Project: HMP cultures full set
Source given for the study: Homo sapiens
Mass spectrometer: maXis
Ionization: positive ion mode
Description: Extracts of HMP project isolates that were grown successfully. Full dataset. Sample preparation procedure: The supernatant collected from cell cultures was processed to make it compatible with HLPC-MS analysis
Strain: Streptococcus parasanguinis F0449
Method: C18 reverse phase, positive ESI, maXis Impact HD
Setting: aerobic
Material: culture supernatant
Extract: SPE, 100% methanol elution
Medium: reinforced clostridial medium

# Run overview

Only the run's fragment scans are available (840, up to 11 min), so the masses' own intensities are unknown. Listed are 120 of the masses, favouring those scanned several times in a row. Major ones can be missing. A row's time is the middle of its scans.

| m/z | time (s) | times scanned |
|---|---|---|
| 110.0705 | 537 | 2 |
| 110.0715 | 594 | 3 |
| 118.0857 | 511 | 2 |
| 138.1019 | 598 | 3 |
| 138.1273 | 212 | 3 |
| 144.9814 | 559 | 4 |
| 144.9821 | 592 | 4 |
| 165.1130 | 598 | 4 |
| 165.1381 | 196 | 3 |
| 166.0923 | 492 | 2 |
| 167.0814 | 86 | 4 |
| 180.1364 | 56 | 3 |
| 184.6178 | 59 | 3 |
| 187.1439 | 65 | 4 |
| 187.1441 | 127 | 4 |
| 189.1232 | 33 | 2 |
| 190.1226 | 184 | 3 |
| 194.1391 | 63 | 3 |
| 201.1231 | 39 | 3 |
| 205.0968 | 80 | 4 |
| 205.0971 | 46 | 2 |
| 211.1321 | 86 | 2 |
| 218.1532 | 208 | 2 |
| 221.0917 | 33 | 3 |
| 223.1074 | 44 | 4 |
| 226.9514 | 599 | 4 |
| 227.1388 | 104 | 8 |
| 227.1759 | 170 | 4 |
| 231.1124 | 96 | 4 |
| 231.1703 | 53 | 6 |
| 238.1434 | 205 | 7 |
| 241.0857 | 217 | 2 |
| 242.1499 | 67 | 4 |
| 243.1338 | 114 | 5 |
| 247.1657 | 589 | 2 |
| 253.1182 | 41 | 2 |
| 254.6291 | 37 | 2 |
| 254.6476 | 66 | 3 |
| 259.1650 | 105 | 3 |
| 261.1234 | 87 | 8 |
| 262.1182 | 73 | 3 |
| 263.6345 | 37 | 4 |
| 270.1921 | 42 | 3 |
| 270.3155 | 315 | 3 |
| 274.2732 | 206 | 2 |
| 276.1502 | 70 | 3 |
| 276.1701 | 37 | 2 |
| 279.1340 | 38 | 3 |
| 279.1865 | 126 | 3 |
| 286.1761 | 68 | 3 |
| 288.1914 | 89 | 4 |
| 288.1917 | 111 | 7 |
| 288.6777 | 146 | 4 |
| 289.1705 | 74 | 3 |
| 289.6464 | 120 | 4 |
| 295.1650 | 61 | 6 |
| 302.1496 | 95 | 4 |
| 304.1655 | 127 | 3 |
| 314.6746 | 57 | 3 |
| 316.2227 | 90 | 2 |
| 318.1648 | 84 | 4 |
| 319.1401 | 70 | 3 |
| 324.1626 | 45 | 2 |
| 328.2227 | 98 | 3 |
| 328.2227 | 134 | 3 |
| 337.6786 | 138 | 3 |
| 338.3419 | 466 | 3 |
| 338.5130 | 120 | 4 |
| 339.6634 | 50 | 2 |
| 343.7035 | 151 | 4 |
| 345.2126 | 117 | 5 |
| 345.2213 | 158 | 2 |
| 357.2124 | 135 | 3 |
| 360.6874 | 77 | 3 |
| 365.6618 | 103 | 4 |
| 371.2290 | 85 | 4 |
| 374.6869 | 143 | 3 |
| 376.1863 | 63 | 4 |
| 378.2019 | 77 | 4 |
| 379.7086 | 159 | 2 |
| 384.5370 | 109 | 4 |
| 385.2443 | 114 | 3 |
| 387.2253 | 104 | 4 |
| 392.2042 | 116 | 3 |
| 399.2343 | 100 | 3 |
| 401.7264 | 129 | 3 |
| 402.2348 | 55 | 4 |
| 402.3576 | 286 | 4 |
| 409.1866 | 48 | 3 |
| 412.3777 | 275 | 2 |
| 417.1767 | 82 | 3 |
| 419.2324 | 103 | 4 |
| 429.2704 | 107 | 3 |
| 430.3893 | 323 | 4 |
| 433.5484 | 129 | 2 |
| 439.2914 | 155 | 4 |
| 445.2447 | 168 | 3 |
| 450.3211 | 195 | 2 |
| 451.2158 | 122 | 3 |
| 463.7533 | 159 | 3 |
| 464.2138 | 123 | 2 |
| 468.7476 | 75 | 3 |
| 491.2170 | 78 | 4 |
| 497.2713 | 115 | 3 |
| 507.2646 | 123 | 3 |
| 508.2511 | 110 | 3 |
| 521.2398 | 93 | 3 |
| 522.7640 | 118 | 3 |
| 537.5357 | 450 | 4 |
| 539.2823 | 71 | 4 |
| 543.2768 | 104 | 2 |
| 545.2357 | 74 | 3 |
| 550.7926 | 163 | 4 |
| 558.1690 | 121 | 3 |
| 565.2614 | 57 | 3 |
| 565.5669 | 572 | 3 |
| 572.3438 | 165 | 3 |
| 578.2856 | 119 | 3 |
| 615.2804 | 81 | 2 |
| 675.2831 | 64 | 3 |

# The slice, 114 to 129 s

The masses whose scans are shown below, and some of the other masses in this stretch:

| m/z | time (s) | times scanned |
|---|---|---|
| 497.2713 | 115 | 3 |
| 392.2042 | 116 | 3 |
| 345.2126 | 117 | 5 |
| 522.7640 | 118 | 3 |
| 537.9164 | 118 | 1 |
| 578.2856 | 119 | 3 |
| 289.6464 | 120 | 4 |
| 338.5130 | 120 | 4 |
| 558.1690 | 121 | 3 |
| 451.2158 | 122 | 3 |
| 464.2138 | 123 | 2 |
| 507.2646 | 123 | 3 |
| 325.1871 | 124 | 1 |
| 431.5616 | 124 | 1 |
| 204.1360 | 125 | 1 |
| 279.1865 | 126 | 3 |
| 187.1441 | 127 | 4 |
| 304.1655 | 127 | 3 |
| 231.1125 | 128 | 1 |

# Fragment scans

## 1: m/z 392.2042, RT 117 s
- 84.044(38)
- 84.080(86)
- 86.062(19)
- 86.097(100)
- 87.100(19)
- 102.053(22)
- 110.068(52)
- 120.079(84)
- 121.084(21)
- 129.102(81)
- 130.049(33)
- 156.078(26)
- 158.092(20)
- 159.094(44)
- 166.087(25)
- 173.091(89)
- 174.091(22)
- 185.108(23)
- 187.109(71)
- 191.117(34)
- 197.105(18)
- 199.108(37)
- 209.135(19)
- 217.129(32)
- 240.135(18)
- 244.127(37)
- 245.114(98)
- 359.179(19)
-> Low-mass fragments fit 130.049 C5H8NO3+, 86.097 C5H12N+, 84.080 C5H10N+, 84.044 C4H6NO+. Commonly read as 86.097 (leucine or isoleucine immonium), 84.080 (lysine or pipecolate immonium), 84.044 (glutamate or glutamine fragment), though other structures fit. No formula scored well. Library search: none.

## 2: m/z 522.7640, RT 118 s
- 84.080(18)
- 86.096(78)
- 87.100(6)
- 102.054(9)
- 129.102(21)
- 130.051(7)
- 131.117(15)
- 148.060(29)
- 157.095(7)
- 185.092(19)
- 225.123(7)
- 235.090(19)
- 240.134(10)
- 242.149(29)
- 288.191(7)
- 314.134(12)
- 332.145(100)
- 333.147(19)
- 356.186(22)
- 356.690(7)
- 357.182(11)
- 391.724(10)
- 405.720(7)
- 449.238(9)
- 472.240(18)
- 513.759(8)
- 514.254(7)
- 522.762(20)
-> Low-mass fragments fit 102.054 C4H8NO2+, 86.096 C5H12N+, 84.080 C5H10N+. Commonly read as 86.096 (leucine or isoleucine immonium), 84.080 (lysine or pipecolate immonium), though other structures fit. No formula scored well. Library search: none.

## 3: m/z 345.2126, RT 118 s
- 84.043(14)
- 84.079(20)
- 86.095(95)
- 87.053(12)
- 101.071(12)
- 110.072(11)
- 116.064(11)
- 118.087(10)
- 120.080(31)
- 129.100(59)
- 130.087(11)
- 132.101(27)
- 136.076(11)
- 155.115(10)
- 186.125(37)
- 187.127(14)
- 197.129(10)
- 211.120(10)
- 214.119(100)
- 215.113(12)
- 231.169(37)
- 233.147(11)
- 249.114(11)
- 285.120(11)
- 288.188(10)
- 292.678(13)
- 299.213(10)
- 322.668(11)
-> Tentative composition C15H29N4O5+. (p = 0.61).
Assigned peaks:
  84.043 C4H6NO+
  86.095 C5H12N+
  101.071 C4H9N2O+
  110.072 C5H8N3+
  130.087 C6H12NO2+
  132.101 C6H14NO2+
  136.076 C8H10NO+
  215.113 C8H15N4O3+ (loss of C7H14O2)
  231.169 C11H23N2O3+ (loss of C4H6N2O2)
  233.147 C10H21N2O4+ (loss of C5H8N2O)

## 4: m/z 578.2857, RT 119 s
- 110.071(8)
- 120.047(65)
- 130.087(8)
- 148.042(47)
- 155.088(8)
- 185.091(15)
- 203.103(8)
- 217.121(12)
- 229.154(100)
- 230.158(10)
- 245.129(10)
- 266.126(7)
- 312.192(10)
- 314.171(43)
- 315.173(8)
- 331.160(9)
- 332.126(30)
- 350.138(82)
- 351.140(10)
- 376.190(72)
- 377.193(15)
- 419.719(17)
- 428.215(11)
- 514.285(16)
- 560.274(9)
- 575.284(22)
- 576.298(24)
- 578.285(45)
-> Likely formula C24H43N5O9S ([M+H]+, ion C24H44N5O9S+). (p = 0.84).
Chance of each structure for C24H43N5O9S [M+H]+:
  CC(C)CC(NC(=O)C1CCCN1C(=O)C(CCS(C)=O)NC(=O)C(NC(=O)C(N)C(C)O)C(C)O)C(=O)O (in silico) 0.07
  CCC(C)C(NC(=O)C1CCCN1C(=O)C(CCS(C)=O)NC(=O)C(NC(=O)C(N)C(C)O)C(C)O)C(=O)O (in silico) 0.03
  something else 0.90
Assigned peaks:
  110.071 C5H8N3+
  120.047 C4H10NOS+
  130.087 C6H12NO2+
  148.042 C5H10NO2S+
  155.088 C9H15S+
  185.091 C8H13N2O3+
  203.103 C8H15N2O4+
  217.121 C14H17O2+
  229.154 C11H21N2O3+
  245.129 C14H17N2O2+
  314.171 C14H24N3O5+
  331.160 C13H23N4O6+
  332.126 C13H22N3O5S+
  376.190 C16H30N3O5S+
  560.274 C24H42N5O8S+ (loss of H2O)
  578.285 C24H44N5O9S+ (precursor)

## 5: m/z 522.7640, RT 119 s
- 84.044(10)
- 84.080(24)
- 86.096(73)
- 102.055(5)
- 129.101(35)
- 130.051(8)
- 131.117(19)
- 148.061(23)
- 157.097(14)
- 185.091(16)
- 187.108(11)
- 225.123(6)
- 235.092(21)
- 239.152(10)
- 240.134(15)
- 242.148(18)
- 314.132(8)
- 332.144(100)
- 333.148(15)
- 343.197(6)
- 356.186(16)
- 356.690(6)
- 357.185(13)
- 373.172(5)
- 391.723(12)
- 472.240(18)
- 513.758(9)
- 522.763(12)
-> Low-mass fragments fit 102.055 C4H8NO2+, 86.096 C5H12N+, 84.080 C5H10N+, 84.044 C4H6NO+. Commonly read as 86.096 (leucine or isoleucine immonium), 84.080 (lysine or pipecolate immonium), though other structures fit. No formula scored well. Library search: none.

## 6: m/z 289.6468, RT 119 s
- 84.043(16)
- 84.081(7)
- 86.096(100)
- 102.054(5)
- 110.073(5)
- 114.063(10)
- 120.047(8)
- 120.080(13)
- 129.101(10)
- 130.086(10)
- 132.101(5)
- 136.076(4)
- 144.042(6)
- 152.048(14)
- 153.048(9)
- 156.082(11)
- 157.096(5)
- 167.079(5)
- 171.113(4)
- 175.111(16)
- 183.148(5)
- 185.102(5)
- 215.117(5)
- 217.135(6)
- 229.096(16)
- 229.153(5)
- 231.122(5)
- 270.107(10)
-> Low-mass fragments fit 86.096 C5H12N+, 84.081 C5H10N+, 84.043 C4H6NO+. Commonly read as 86.096 (leucine or isoleucine immonium), 84.043 (glutamate or glutamine fragment), though other structures fit. No formula scored well. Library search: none.

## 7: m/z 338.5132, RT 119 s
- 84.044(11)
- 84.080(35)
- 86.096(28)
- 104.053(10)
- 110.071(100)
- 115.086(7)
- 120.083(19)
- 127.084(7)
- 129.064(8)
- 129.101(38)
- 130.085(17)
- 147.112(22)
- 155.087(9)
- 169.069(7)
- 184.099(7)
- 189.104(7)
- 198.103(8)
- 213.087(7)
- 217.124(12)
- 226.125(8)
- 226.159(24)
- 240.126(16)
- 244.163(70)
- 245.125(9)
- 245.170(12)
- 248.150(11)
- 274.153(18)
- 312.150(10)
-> Low-mass fragments fit 115.086 C5H11N2O+, 86.096 C5H12N+, 84.080 C5H10N+, 84.044 C4H6NO+. Commonly read as 86.096 (leucine or isoleucine immonium), 84.080 (lysine or pipecolate immonium), though other structures fit. No formula scored well. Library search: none.

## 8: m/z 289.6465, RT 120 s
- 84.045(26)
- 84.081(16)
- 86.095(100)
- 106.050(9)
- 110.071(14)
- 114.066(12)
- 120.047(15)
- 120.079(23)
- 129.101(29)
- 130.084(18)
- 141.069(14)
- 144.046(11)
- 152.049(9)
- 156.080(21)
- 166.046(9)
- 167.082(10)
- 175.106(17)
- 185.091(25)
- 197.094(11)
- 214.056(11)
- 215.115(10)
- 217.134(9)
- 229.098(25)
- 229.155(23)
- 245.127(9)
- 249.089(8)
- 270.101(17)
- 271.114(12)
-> Low-mass fragments fit 86.095 C5H12N+, 84.081 C5H10N+, 84.045 C4H6NO+. Commonly read as 86.095 (leucine or isoleucine immonium), 84.081 (lysine or pipecolate immonium), 84.045 (glutamate or glutamine fragment), though other structures fit. No formula scored well. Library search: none.

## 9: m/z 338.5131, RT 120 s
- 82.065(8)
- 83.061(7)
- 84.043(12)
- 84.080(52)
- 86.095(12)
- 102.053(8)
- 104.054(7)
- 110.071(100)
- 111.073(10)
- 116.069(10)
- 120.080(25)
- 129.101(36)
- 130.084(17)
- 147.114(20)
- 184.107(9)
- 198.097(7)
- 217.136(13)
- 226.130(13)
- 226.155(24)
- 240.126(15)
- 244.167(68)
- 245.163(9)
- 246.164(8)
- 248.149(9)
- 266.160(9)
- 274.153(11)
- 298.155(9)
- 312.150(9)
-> Low-mass fragments fit 116.069 C5H10NO2+, 84.080 C5H10N+, 83.061 C4H7N2+, 82.065 C5H8N+. Commonly read as 84.080 (lysine or pipecolate immonium), though other structures fit. No formula scored well. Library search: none.

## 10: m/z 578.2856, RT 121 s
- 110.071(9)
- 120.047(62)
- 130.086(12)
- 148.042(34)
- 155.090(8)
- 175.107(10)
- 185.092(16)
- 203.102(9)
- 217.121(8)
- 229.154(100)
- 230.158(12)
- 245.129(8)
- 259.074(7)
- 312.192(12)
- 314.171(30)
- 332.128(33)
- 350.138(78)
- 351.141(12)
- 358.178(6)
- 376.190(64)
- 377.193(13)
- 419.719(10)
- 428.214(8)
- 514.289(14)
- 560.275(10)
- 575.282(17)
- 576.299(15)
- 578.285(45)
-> Likely formula C24H43N5O9S ([M+H]+, ion C24H44N5O9S+). (p = 0.84).
Chance of each structure for C24H43N5O9S [M+H]+:
  CC(C)CC(NC(=O)C1CCCN1C(=O)C(CCS(C)=O)NC(=O)C(NC(=O)C(N)C(C)O)C(C)O)C(=O)O (in silico) 0.07
  CCC(C)C(NC(=O)C1CCCN1C(=O)C(CCS(C)=O)NC(=O)C(NC(=O)C(N)C(C)O)C(C)O)C(=O)O (in silico) 0.03
  something else 0.90
Assigned peaks:
  110.071 C5H8N3+
  120.047 C4H10NOS+
  130.086 C6H12NO2+
  148.042 C5H10NO2S+
  175.107 C7H15N2O3+
  185.092 C8H13N2O3+
  203.102 C8H15N2O4+
  217.121 C14H17O2+
  229.154 C11H21N2O3+
  314.171 C14H24N3O5+
  560.275 C24H42N5O8S+ (loss of H2O)
  578.285 C24H44N5O9S+ (precursor)

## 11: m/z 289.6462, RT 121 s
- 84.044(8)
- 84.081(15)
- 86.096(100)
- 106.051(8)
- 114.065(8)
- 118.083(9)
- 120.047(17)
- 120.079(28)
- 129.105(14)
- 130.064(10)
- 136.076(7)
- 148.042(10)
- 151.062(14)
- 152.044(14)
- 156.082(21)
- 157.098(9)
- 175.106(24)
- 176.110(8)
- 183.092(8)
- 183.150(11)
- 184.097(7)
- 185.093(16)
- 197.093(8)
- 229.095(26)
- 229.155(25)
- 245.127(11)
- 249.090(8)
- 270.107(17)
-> Low-mass fragments fit 86.096 C5H12N+, 84.081 C5H10N+, 84.044 C4H6NO+. Commonly read as 86.096 (leucine or isoleucine immonium), though other structures fit. No formula scored well. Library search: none.

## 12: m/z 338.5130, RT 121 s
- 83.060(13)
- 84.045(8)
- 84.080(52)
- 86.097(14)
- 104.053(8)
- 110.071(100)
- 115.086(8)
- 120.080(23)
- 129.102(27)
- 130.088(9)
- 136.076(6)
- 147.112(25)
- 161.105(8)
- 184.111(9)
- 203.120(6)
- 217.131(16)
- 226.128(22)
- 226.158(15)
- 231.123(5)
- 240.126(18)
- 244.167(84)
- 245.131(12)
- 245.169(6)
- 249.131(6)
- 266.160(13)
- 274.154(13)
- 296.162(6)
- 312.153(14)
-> Low-mass fragments fit 136.076 C8H10NO+, 115.086 C5H11N2O+, 86.097 C5H12N+, 84.080 C5H10N+, 84.045 C4H6NO+, 83.060 C4H7N2+. Commonly read as 84.080 (lysine or pipecolate immonium), though other structures fit. No formula scored well. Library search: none.

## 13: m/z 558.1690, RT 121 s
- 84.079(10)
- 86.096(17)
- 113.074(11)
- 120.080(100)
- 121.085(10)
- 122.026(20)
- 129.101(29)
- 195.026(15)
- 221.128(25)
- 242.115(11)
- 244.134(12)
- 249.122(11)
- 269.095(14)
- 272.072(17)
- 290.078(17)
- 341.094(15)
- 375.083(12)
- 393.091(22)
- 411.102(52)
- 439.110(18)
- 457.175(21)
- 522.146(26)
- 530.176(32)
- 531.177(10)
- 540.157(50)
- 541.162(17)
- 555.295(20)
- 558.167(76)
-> Likely formula C22H31N5O8S2 ([M+H]+, ion C22H32N5O8S2+). (p = 0.82).
Assigned peaks:
  86.096 C5H12N+
  122.026 C3H8NO2S+
  129.101 C6H13N2O+
  195.026 C13H7S+
  221.128 C12H17N2O2+
  244.134 C12H22NO2S+
  249.122 C13H17N2O3+
  411.102 C18H23N2O5S2+ (loss of C4H9N3O3)
  439.110 C18H23N4O5S2+ (loss of C4H9NO3)
  522.146 C22H28N5O6S2+ (loss of 2 H2O)
  540.157 C22H30N5O7S2+ (loss of H2O)
  558.167 C22H32N5O8S2+ (precursor)

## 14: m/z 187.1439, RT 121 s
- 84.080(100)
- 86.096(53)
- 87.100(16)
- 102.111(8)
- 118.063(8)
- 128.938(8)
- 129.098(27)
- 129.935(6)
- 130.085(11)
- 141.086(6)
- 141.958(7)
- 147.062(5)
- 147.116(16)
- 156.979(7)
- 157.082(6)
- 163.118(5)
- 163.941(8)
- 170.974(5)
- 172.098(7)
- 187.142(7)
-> Likely formula C9H18N2O2 ([M+H]+, ion C9H19N2O2+). This scan alone may not settle the call. (p = 0.79).
Assigned peaks:
  84.080 C5H10N+ (loss of C4H9NO2)
  86.096 C5H12N+ (loss of C4H7NO2)
  130.085 C6H12NO2+ (loss of C3H7N)
  187.142 C9H19N2O2+ (precursor)

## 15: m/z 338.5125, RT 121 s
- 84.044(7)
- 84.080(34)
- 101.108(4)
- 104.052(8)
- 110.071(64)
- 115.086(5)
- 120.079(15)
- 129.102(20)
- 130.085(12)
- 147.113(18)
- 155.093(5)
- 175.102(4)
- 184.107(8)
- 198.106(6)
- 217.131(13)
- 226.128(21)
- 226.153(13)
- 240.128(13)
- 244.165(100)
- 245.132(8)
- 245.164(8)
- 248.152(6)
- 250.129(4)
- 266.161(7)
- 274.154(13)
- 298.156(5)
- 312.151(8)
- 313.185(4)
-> Low-mass fragments fit 129.102 C6H13N2O+, 115.086 C5H11N2O+, 84.080 C5H10N+, 84.044 C4H6NO+. Commonly read as 84.080 (lysine or pipecolate immonium), though other structures fit. No formula scored well. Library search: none.

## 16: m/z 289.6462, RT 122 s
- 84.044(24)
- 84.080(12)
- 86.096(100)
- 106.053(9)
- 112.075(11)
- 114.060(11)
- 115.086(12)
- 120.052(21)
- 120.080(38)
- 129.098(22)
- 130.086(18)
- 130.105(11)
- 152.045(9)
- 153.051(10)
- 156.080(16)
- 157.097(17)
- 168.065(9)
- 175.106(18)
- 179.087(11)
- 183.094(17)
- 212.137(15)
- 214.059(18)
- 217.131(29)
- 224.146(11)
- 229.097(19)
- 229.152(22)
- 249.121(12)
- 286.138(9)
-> Low-mass fragments fit 86.096 C5H12N+, 84.080 C5H10N+, 84.044 C4H6NO+. Commonly read as 86.096 (leucine or isoleucine immonium), 84.044 (glutamate or glutamine fragment), though other structures fit. No formula scored well. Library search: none.

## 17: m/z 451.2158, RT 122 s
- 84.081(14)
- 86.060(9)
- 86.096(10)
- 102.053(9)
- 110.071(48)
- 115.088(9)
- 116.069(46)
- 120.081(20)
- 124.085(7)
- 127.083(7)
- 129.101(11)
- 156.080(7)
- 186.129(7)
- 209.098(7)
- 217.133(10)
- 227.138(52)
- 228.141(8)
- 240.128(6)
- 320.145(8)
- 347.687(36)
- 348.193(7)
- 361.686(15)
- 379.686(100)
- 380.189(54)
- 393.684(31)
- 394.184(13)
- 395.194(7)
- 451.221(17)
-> Low-mass fragments fit 156.080 C11H10N+, 116.069 C5H10NO2+, 86.096 C5H12N+, 86.060 C4H8NO+, 84.081 C5H10N+. No formula scored well. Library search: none.

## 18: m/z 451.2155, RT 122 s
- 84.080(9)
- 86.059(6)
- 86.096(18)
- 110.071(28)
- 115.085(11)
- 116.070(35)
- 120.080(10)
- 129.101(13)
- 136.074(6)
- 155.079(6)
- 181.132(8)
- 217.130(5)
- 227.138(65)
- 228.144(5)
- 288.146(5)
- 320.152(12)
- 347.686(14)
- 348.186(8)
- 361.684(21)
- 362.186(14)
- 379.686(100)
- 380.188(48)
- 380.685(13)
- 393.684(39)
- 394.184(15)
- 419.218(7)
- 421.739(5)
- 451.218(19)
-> Tentative composition C21H31N4O7+. This spectrum alone may not be enough to confirm it.

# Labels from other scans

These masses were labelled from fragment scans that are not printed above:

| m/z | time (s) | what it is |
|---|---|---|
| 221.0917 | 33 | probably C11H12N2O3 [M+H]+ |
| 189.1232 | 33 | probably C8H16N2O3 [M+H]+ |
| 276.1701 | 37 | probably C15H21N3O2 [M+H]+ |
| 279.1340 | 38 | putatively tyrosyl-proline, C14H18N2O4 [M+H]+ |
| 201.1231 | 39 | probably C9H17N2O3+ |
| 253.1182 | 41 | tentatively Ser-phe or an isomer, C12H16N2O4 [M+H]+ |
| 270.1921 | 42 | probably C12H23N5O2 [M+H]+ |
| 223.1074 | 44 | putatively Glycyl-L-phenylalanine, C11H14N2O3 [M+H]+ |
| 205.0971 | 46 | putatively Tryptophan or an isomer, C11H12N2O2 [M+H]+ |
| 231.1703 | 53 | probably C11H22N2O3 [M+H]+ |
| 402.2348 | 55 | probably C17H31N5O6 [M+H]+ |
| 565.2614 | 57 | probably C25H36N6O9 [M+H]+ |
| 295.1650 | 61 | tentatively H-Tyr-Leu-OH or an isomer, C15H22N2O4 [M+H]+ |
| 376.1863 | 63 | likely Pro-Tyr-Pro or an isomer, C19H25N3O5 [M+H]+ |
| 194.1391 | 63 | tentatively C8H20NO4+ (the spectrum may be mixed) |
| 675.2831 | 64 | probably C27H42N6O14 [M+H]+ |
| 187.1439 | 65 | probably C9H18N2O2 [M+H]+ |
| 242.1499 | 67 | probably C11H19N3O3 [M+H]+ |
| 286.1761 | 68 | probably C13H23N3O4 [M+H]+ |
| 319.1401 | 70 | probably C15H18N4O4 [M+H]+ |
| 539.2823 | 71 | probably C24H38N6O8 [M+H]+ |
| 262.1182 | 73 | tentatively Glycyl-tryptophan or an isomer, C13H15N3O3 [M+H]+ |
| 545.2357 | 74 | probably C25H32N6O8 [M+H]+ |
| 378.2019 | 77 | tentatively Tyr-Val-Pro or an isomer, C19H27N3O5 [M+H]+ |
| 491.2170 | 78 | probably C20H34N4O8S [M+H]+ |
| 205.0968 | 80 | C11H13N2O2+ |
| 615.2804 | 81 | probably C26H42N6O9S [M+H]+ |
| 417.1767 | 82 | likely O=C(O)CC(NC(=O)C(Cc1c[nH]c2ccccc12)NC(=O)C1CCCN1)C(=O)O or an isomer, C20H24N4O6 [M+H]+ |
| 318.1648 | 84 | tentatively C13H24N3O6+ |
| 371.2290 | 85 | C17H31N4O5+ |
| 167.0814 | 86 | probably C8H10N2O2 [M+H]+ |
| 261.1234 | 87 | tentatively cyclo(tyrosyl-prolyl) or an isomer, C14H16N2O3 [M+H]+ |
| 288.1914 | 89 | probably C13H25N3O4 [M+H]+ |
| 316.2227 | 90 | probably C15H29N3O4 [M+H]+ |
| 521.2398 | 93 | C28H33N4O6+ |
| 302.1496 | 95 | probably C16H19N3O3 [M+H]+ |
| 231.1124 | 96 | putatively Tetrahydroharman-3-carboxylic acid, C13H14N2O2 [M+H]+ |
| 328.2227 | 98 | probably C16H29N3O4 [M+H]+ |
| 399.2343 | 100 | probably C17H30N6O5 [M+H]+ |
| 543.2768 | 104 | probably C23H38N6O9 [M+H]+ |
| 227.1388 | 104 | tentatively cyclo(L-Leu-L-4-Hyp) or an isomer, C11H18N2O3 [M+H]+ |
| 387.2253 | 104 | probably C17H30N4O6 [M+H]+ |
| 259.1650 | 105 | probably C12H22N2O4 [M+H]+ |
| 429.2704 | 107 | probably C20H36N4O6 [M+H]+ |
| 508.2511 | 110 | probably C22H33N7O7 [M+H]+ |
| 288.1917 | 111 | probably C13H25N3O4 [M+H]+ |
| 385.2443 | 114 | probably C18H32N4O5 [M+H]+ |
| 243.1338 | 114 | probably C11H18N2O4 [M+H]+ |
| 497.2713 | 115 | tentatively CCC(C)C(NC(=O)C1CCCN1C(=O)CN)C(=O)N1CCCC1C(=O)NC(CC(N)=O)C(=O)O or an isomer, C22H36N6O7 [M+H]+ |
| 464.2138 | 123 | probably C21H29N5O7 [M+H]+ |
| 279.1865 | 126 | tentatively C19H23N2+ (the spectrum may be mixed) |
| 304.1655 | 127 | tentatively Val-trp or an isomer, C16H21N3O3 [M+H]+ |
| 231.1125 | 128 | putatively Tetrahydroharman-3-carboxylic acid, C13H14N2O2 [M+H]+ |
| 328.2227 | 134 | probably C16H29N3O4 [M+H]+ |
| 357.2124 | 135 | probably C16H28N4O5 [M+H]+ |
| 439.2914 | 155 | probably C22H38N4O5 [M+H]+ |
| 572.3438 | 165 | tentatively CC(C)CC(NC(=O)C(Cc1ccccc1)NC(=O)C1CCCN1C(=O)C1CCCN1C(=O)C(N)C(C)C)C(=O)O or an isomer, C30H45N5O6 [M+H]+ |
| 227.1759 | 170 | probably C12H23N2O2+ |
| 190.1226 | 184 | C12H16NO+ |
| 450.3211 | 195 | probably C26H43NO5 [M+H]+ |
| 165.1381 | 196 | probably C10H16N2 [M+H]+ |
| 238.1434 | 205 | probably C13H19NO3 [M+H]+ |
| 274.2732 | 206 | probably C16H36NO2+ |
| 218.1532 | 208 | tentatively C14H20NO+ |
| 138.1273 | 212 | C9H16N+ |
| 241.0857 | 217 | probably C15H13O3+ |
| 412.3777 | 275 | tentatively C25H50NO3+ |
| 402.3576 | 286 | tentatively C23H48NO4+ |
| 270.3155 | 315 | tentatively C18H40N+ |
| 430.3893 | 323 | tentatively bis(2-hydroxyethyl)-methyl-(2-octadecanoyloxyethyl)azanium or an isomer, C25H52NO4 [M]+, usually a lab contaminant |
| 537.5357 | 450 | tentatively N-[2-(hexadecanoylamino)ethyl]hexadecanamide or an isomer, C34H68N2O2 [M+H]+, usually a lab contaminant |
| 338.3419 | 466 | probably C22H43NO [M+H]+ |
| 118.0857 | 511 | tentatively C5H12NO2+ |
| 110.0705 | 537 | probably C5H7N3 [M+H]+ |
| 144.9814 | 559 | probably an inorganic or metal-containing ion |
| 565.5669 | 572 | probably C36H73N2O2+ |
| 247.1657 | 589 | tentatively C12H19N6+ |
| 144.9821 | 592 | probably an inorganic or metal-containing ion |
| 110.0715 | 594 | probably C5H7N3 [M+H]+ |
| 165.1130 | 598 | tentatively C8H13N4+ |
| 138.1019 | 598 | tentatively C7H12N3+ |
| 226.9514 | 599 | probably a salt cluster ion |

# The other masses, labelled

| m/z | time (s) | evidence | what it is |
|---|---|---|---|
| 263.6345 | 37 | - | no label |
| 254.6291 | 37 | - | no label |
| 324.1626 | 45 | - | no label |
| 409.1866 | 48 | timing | probably [2M+H]+ of the molecule that gives 205.0971 (putatively Tryptophan or an isomer) |
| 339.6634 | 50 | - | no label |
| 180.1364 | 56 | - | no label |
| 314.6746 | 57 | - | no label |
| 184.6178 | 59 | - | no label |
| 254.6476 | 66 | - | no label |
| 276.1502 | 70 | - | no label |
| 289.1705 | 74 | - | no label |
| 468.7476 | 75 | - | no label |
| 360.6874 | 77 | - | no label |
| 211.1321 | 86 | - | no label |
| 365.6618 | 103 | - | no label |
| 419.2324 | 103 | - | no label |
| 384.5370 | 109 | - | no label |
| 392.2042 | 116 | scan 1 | no label |
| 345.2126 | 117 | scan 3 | tentatively C15H29N4O5+ |
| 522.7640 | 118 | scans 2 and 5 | no label |
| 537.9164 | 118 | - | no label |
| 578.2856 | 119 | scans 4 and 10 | probably C24H43N5O9S [M+H]+ |
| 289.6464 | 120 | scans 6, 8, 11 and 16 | no label |
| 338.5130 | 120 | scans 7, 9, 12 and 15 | no label |
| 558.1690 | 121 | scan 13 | probably C22H31N5O8S2 [M+H]+ |
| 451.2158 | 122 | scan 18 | tentatively C21H31N4O7+ |
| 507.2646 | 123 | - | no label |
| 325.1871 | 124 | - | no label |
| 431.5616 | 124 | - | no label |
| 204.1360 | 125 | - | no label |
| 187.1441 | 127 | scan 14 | probably C9H18N2O2 [M+H]+ |
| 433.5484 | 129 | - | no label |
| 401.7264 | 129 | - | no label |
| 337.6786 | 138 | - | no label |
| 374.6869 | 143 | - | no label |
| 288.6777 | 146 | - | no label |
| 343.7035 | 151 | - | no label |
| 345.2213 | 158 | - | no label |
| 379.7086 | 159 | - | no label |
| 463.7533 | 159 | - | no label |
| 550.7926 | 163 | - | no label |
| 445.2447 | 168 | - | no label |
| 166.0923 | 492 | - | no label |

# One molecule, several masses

- At 46 s, 2 masses probably come from one molecule, putatively Tryptophan or an isomer (C11H12N2O2): 205.0971 [M+H]+ and 409.1866 [2M+H]+.